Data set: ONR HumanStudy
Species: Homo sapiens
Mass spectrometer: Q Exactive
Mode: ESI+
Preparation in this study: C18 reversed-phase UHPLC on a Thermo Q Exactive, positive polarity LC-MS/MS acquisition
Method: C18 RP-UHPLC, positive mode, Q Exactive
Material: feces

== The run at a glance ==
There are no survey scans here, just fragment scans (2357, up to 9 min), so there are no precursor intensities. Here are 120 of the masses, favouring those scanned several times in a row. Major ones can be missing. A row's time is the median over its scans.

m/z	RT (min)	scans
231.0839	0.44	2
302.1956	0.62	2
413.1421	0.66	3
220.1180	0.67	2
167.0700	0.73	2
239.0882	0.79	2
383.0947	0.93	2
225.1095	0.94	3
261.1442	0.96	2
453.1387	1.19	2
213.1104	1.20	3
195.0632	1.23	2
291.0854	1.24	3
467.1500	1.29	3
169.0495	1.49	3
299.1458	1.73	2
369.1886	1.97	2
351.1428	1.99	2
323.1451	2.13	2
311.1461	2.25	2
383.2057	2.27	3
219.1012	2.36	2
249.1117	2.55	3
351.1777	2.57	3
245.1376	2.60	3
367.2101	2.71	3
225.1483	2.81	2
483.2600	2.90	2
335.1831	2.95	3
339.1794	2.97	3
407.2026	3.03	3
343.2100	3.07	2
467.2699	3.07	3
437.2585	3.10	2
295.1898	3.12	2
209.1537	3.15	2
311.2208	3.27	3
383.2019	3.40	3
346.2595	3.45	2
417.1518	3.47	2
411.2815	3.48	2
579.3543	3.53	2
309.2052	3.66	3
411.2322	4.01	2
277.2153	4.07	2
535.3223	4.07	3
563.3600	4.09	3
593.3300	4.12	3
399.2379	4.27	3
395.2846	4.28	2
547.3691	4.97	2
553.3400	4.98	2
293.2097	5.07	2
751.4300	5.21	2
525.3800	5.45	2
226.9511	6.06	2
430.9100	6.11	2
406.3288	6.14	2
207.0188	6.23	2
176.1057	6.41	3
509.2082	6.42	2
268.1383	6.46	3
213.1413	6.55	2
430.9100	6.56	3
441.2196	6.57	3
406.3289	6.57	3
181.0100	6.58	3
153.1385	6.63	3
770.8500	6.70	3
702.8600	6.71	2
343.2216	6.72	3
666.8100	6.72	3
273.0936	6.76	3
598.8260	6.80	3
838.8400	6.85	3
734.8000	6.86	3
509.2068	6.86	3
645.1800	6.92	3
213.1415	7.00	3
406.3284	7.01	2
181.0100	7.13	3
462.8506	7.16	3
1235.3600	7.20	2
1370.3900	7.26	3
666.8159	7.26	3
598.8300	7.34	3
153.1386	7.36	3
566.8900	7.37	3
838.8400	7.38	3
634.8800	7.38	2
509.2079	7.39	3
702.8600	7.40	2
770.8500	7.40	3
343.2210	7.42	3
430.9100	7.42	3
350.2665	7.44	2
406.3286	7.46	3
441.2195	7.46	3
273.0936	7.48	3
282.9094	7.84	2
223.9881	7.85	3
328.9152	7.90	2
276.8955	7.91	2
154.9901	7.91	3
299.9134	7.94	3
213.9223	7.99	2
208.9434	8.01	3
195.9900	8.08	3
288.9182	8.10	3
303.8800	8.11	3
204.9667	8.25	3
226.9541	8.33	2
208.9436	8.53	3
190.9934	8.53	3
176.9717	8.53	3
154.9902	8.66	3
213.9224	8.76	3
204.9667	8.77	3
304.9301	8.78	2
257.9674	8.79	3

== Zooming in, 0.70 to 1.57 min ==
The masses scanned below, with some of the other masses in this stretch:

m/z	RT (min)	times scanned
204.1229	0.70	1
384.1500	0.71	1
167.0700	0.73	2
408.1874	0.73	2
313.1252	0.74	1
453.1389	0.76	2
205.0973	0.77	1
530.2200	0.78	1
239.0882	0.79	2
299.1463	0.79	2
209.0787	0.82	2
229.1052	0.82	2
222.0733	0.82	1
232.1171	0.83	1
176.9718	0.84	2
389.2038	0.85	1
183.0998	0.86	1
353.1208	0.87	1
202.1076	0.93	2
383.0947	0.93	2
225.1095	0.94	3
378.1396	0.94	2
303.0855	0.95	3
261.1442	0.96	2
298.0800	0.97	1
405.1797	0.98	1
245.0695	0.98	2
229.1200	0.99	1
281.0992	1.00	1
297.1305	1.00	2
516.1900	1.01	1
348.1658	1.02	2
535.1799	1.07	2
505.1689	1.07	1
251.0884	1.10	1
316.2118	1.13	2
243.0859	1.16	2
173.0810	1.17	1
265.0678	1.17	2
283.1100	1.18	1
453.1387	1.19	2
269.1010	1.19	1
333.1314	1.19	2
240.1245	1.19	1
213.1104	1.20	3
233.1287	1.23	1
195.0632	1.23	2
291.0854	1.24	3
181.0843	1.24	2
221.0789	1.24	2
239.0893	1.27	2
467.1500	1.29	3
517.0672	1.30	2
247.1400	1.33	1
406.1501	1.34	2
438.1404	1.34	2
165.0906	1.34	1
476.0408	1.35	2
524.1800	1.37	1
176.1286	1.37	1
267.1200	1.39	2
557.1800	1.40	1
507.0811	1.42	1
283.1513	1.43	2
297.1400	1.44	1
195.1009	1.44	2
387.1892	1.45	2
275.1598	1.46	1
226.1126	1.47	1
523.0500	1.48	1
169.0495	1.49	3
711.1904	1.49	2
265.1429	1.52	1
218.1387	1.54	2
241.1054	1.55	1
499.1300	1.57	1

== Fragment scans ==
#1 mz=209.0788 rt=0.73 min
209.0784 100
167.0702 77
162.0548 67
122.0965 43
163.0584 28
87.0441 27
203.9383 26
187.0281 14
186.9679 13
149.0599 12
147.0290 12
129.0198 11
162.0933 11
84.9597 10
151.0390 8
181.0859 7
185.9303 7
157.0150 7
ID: Best ion formula, uncertain: C9H14NaO4+. Another ion of the same compound would help confirm this.

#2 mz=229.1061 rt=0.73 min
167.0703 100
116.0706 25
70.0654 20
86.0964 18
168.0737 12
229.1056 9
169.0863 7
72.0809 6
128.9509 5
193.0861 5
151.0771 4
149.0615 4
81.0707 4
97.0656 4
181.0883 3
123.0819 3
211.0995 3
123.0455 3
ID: Small ions: 86.0964 C5H12N+, 72.0809 C4H10N+, 70.0654 C4H8N+. Commonly read as 86.0964 (leucine or isoleucine immonium), 70.0654 (proline immonium), though other structures fit.

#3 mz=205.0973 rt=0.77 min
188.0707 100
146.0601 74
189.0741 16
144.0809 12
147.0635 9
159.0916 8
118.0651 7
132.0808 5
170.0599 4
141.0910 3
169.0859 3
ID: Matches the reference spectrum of Tryptophan. Formula C11H12N2O2, ion [M+H]+, structure NC(Cc1c[nH]c2ccccc12)C(=O)O. Ambiguous: O=C(O)CNCc1c[nH]c2ccccc12 fits too. Belongs to Indoles and derivatives.
Assigned peaks:
- 118.0651 C8H8N+ (C3H5NO2 lost)
- 132.0808 C9H10N+ (C2H3NO2 lost)
- 144.0809 C10H10N+ (CH3NO2 lost)
- 146.0601 C9H8NO+ (C2H5NO lost)
- 159.0916 C10H11N2+ (CH2O2 lost)
- 170.0599 C11H8NO+ (H2O + NH3 lost)
- 188.0707 C11H10NO2+ (NH3 lost)

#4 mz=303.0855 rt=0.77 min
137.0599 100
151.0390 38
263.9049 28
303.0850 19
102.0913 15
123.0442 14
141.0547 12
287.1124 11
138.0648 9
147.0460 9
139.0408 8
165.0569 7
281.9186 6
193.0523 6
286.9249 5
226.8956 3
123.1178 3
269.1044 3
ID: C16H15O6+; most likely C16H14O6 as [M+H]+. No structure assigned. Estimated probability 0.91.
Assigned peaks:
- 123.0442 C7H7O2+
- 137.0599 C8H9O2+
- 141.0547 C7H9O3+
- 151.0390 C8H7O3+
- 303.0850 C16H15O6+ (precursor)

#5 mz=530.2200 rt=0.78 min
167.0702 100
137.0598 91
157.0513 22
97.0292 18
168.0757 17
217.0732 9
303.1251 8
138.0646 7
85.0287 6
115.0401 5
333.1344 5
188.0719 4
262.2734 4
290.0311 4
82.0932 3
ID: The ion is C24H36NO12+. Estimated probability 0.99.
Assigned peaks:
- 85.0287 C4H5O2+
- 97.0292 C5H5O2+
- 115.0401 C5H7O3+
- 137.0598 C8H9O2+
- 167.0702 C9H11O3+
- 188.0719 C11H10NO2+
- 303.1251 C17H19O5+
- 333.1344 C18H21O6+

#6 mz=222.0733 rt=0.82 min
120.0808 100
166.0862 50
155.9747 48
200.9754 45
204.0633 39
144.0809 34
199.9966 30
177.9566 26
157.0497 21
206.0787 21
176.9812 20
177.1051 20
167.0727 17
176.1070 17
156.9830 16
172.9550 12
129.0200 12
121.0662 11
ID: Best ion formula, uncertain: C9H13NNaO4+.

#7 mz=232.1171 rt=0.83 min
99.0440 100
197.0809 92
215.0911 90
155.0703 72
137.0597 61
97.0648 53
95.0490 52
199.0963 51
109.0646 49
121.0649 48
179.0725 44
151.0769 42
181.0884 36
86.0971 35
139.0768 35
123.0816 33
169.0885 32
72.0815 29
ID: The ion is C10H18NO5+. Estimated probability 1.00.
Assigned peaks:
- 95.0490 C6H7O+
- 97.0648 C6H9O+
- 99.0440 C5H7O2+
- 109.0646 C7H9O+
- 121.0649 C8H9O+
- 137.0597 C8H9O2+
- 155.0703 C8H11O3+ (C2H7NO2 lost)
- 197.0809 C10H13O4+ (H2O + NH3 lost)
- 215.0911 C10H15O5+ (NH3 lost)

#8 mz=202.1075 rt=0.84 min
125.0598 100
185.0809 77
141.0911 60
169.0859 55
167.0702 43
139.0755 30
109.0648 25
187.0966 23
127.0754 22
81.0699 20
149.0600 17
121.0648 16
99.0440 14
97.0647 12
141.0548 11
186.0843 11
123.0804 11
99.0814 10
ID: The ion is C9H16NO4+. Estimated probability 0.98.
Assigned peaks:
- 81.0699 C6H9+
- 97.0647 C6H9O+
- 99.0440 C5H7O2+
- 99.0814 C6H11O+
- 109.0648 C7H9O+ (C2H7NO3 lost)
- 121.0648 C8H9O+
- 125.0598 C7H9O2+ (C2H7NO2 lost)
- 127.0754 C7H11O2+ (C2H5NO2 lost)
- 139.0755 C8H11O2+ (CH5NO2 lost)
- 141.0548 C7H9O3+ (C2H7NO lost)
- 141.0911 C8H13O2+ (CH3NO2 lost)
- 149.0600 C9H9O2+ (2 H2O + NH3 lost)
- 167.0702 C9H11O3+ (H2O + NH3 lost)
- 185.0809 C9H13O4+ (NH3 lost)

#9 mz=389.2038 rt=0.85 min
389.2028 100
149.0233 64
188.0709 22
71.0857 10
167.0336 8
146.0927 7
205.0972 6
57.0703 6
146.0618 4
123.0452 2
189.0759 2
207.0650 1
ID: Best ion formula, uncertain: C16H29N4O7+. This spectrum alone may not be enough to confirm it. Estimated probability 0.56.
Assigned peaks:
- 57.0703 C4H9+
- 71.0857 C5H11+
- 146.0927 C5H12N3O2+
- 149.0233 C8H5O3+
- 167.0336 C8H7O4+
- 188.0709 C11H10NO2+
- 205.0972 C11H13N2O2+
- 389.2028 C16H29N4O7+ (precursor)

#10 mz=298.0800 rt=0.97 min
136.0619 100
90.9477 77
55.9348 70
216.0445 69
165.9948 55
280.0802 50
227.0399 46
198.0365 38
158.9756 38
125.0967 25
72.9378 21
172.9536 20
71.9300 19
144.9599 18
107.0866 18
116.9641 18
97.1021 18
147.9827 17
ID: Small ions: 107.0866 C8H11+, 97.1021 C7H13+.

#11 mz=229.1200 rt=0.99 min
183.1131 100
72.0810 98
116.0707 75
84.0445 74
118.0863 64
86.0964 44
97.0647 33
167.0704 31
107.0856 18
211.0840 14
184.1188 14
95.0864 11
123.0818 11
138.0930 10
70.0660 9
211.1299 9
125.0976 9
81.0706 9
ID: C10H17N2O4+; most likely C10H16N2O4 as [M+H]+. No structure assigned. Estimated probability 0.93. Class: Carboxylic acids and derivatives.
Ranked candidates for C10H16N2O4 [M+H]+:
- Pyroglutamylvaline, CC(C)C(NC(=O)C1CCC(=O)N1)C(=O)O, p=14%
- not listed, p=86%
Assigned peaks:
- 70.0660 C4H8N+
- 72.0810 C4H10N+
- 81.0706 C6H9+
- 84.0445 C4H6NO+
- 86.0964 C5H12N+
- 95.0864 C7H11+
- 97.0647 C6H9O+
- 107.0856 C8H11+
- 116.0707 C5H10NO2+
- 118.0863 C5H12NO2+
- 167.0704 C9H11O3+ (CH6N2O lost)
- 183.1131 C9H15N2O2+ (CH2O2 lost)

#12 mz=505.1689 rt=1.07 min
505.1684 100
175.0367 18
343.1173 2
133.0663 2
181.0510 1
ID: C23H30NaO11+; most likely C23H30O11 as [M+Na]+. No structure assigned. Estimated probability 0.97.
Assigned peaks:
- 175.0367 C8H8NaO3+
- 181.0510 C9H9O4+
- 505.1684 C23H30NaO11+ (precursor)

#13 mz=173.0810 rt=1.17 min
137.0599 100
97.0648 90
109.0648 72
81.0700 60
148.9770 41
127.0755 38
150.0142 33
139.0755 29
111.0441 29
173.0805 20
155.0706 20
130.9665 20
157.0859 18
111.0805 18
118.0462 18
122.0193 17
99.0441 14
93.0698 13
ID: The ion is C8H13O4+. Estimated probability 0.99.
Assigned peaks:
- 81.0700 C6H9+ (C2H4O4 lost)
- 93.0698 C7H9+ (CH4O4 lost)
- 97.0648 C6H9O+ (C2H4O3 lost)
- 99.0441 C5H7O2+ (C3H6O2 lost)
- 109.0648 C7H9O+ (CH2O2 + H2O lost)
- 111.0441 C6H7O2+ (C2H6O2 lost)
- 111.0805 C7H11O+ (CH2O3 lost)
- 127.0755 C7H11O2+ (CH2O2 lost)
- 137.0599 C8H9O2+ (2 H2O lost)
- 155.0706 C8H11O3+ (H2O lost)
- 173.0805 C8H13O4+ (precursor)

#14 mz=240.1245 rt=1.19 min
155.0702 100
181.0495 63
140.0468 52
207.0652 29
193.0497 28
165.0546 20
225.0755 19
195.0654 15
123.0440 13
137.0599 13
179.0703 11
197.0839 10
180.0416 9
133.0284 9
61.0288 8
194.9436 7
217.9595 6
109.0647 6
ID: Precursor loses C2H7N to 195.0654. Small ions: 61.0288 C2H5O2+. Formula candidates: C12H18NO4+, score 0.23.

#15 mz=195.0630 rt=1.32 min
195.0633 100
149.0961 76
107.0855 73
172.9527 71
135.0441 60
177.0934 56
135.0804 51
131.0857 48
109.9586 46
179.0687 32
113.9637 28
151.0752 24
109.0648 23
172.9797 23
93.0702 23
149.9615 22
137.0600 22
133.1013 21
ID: Small ions: 93.0702 C7H9+.

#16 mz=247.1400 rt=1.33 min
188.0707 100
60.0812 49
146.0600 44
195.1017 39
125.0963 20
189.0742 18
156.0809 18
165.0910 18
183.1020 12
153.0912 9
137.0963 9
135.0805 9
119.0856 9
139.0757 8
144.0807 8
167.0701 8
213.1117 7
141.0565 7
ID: Small ions: 119.0856 C9H11+, 60.0812 C3H10N+.

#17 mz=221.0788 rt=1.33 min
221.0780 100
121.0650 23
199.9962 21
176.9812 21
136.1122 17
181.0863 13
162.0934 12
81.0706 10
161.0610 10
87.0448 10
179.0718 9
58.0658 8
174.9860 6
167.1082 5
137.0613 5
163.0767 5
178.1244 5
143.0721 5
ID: C10H14NaO4+; most likely C10H14O4 as [M+Na]+. No structure assigned.

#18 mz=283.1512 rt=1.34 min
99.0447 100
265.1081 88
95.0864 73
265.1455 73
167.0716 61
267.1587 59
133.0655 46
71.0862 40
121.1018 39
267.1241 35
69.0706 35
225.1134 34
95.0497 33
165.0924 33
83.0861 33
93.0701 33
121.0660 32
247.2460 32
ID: Best ion formula, uncertain: C15H23O5+. This spectrum alone may not be enough to confirm it. Estimated probability 0.72.
Assigned peaks:
- 69.0706 C5H9+
- 71.0862 C5H11+
- 83.0861 C6H11+
- 93.0701 C7H9+
- 95.0497 C6H7O+
- 95.0864 C7H11+
- 99.0447 C5H7O2+
- 121.0660 C8H9O+
- 133.0655 C9H9O+
- 165.0924 C10H13O2+
- 167.0716 C9H11O3+
- 225.1134 C12H17O4+ (C3H6O lost)
- 265.1455 C15H21O4+ (H2O lost)
- 267.1241 C14H19O5+ (CH4 lost)

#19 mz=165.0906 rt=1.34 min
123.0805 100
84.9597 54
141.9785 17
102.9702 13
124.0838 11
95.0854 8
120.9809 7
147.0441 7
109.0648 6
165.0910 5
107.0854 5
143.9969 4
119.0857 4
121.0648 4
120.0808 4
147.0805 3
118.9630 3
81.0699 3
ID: C10H13O2+; most likely C10H12O2 as [M+H]+. No structure assigned. Estimated probability 0.82.
Assigned peaks:
- 95.0854 C7H11+ (C3H2O2 lost)
- 107.0854 C8H11+ (C2H2O2 lost)
- 109.0648 C7H9O+ (C3H4O lost)
- 165.0910 C10H13O2+ (precursor)

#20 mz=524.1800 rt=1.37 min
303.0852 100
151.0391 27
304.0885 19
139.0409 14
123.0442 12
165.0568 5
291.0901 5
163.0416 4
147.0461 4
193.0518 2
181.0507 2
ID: C24H30NO12+; most likely C24H26O12 as [M+NH4]+. No structure assigned. Estimated probability 0.90.
Assigned peaks:
- 123.0442 C7H7O2+
- 151.0391 C8H7O3+
- 291.0901 C8H19O11+
- 303.0852 C16H15O6+

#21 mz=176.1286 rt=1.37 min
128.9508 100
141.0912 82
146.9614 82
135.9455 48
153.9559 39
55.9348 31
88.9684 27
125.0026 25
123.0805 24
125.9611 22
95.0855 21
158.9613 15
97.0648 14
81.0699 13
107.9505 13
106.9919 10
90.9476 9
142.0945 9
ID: C8H18NO3+; most likely C8H14O3 as [M+NH4]+. No structure assigned. Some main peaks are unassigned, so the spectrum may be mixed.

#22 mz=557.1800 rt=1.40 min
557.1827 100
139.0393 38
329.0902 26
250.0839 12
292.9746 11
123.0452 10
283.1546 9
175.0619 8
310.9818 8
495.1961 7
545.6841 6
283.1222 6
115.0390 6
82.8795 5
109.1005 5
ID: Small ions: 123.0452 C7H7O2+, 115.0390 C5H7O3+.

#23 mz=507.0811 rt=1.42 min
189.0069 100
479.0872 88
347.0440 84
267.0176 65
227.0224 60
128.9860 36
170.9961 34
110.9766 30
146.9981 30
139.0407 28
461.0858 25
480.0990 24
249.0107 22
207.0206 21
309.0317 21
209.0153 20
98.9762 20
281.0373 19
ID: Likely metal adduct ion. Estimated probability 0.75.

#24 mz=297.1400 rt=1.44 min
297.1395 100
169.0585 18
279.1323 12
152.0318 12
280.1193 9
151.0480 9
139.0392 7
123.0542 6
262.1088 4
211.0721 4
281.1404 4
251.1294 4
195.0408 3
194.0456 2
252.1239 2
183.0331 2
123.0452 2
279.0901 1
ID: C12H22N2NaO5+; most likely C12H22N2O5 as [M+Na]+. No structure assigned. Another ion of the same compound would help confirm this. Estimated probability 0.73.
Assigned peaks:
- 123.0452 C7H7O2+
- 139.0392 C7H7O3+
- 151.0480 C5H8N2NaO2+
- 152.0318 C5H7NNaO3+
- 169.0585 C5H10N2NaO3+
- 279.1323 C12H20N2NaO4+ (H2O lost)
- 297.1395 C12H22N2NaO5+ (precursor)

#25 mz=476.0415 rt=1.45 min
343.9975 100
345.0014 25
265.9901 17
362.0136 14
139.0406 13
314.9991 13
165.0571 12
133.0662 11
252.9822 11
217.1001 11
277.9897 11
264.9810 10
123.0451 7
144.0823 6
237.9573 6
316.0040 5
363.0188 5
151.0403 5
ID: Precursor loses C5H8O4 to 343.9975. Small ions: 123.0451 C7H7O2+.

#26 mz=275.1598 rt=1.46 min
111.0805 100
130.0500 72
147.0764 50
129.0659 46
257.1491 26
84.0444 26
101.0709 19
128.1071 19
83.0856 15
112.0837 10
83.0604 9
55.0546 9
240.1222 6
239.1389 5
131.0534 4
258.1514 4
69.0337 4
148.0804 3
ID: Elutes with scan 24, and together they fit one molecule, C12H22N2O5, as [M+Na]+ there and [M+H]+ here. That would make the ion C12H23N2O5+.
Assigned peaks:
- 55.0546 C4H7+
- 83.0604 C4H7N2+
- 83.0856 C6H11+
- 84.0444 C4H6NO+
- 101.0709 C4H9N2O+
- 111.0805 C7H11O+
- 128.1071 C7H14NO+
- 129.0659 C5H9N2O2+
- 130.0500 C5H8NO3+
- 147.0764 C5H11N2O3+
- 239.1389 C12H19N2O3+ (2 H2O lost)
- 240.1222 C12H18NO4+ (H2O + NH3 lost)
- 257.1491 C12H21N2O4+ (H2O lost)

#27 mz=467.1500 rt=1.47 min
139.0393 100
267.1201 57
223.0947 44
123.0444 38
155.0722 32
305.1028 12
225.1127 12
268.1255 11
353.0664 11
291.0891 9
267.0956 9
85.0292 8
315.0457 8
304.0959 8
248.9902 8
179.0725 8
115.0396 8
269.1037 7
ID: Small ions: 85.0292 C4H5O2+.

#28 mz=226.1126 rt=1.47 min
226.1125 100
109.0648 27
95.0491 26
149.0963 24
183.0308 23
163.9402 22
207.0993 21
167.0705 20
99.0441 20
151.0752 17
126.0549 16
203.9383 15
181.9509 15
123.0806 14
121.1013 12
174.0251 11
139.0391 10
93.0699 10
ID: No confident match or formula.

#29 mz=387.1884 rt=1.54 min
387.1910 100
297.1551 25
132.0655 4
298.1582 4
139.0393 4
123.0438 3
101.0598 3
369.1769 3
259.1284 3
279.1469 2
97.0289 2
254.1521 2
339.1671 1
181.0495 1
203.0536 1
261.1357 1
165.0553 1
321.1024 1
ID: Precursor loses H2O to 369.1769. Small ions: 132.0655 C5H10NO3+. Formula candidates: C16H27N4O7+, score 0.19.

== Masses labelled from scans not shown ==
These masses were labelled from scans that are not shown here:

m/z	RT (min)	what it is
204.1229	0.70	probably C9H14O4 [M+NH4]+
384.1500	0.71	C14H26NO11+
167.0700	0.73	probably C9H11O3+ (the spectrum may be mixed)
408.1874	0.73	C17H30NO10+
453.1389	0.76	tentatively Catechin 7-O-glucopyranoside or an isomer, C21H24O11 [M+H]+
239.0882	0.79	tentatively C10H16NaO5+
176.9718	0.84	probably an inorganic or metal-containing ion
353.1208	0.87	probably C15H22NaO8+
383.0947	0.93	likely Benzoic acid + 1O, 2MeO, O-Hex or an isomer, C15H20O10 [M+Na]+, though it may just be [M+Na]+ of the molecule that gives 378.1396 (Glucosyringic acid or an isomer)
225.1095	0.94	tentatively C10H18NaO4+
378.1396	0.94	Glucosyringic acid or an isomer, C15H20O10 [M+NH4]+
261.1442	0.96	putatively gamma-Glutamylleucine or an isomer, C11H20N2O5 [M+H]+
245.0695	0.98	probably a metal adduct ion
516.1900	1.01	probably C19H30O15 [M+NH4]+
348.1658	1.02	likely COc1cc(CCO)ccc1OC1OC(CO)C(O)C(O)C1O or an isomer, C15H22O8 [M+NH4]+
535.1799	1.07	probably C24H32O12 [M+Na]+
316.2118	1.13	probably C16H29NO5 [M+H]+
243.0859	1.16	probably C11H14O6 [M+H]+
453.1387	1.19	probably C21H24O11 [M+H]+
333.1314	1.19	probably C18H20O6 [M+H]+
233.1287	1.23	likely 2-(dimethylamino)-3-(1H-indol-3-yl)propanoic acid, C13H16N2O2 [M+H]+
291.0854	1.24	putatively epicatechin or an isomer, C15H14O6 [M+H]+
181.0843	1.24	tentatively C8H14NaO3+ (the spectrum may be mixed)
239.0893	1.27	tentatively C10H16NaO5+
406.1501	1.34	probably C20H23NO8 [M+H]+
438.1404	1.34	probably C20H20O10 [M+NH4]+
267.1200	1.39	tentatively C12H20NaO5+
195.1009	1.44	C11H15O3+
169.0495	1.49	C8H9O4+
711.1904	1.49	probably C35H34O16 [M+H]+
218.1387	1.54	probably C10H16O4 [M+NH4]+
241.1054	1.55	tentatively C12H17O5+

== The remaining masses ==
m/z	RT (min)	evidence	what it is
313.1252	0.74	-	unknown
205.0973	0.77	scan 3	putatively Tryptophan or an isomer, C11H12N2O2 [M+H]+
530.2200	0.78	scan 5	C24H36NO12+
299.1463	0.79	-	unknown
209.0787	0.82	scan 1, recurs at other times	tentatively C9H14NaO4+ (perhaps background, or a peak's tail)
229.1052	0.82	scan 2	unknown
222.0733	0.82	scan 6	tentatively C9H13NNaO4+
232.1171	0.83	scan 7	C10H18NO5+
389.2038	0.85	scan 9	tentatively C16H29N4O7+
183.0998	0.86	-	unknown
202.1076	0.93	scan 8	C9H16NO4+
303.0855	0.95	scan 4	probably C16H14O6 [M+H]+
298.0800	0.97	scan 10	unknown
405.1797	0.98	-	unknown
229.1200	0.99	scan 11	probably C10H16N2O4 [M+H]+
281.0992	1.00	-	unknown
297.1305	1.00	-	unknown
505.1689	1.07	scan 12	probably C23H30O11 [M+Na]+
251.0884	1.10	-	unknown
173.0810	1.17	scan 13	C8H13O4+
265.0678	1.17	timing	probably [M+Na]+ of the molecule that gives 243.0859 (C11H14O6)
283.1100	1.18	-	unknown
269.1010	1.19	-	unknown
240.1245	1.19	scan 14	unknown
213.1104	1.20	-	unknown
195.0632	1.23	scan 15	unknown
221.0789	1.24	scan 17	probably C10H14O4 [M+Na]+
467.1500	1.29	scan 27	unknown
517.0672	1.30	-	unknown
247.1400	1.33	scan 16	unknown
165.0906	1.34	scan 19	probably C10H12O2 [M+H]+
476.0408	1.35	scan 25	unknown
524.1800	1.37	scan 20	probably C24H26O12 [M+NH4]+
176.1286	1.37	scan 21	probably C8H14O3 [M+NH4]+ (the spectrum may be mixed)
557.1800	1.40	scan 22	unknown
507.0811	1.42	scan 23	probably a metal adduct ion
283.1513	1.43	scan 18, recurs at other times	tentatively C15H23O5+ (perhaps background, or a peak's tail)
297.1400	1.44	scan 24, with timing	probably [M+Na]+ of the molecule that gives 275.1598 (C12H22N2O5)
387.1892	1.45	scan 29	unknown
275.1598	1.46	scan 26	probably C12H22N2O5 [M+H]+
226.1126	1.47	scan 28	unknown
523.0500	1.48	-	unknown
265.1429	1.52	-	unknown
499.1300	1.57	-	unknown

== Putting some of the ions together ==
- At 1.16 min, 2 masses probably come from one molecule, C11H14O6: 243.0859 [M+H]+ and 265.0678 [M+Na]+.
- At 1.46 min, 2 masses probably come from one molecule, C12H22N2O5: 275.1598 [M+H]+ and 297.1400 [M+Na]+.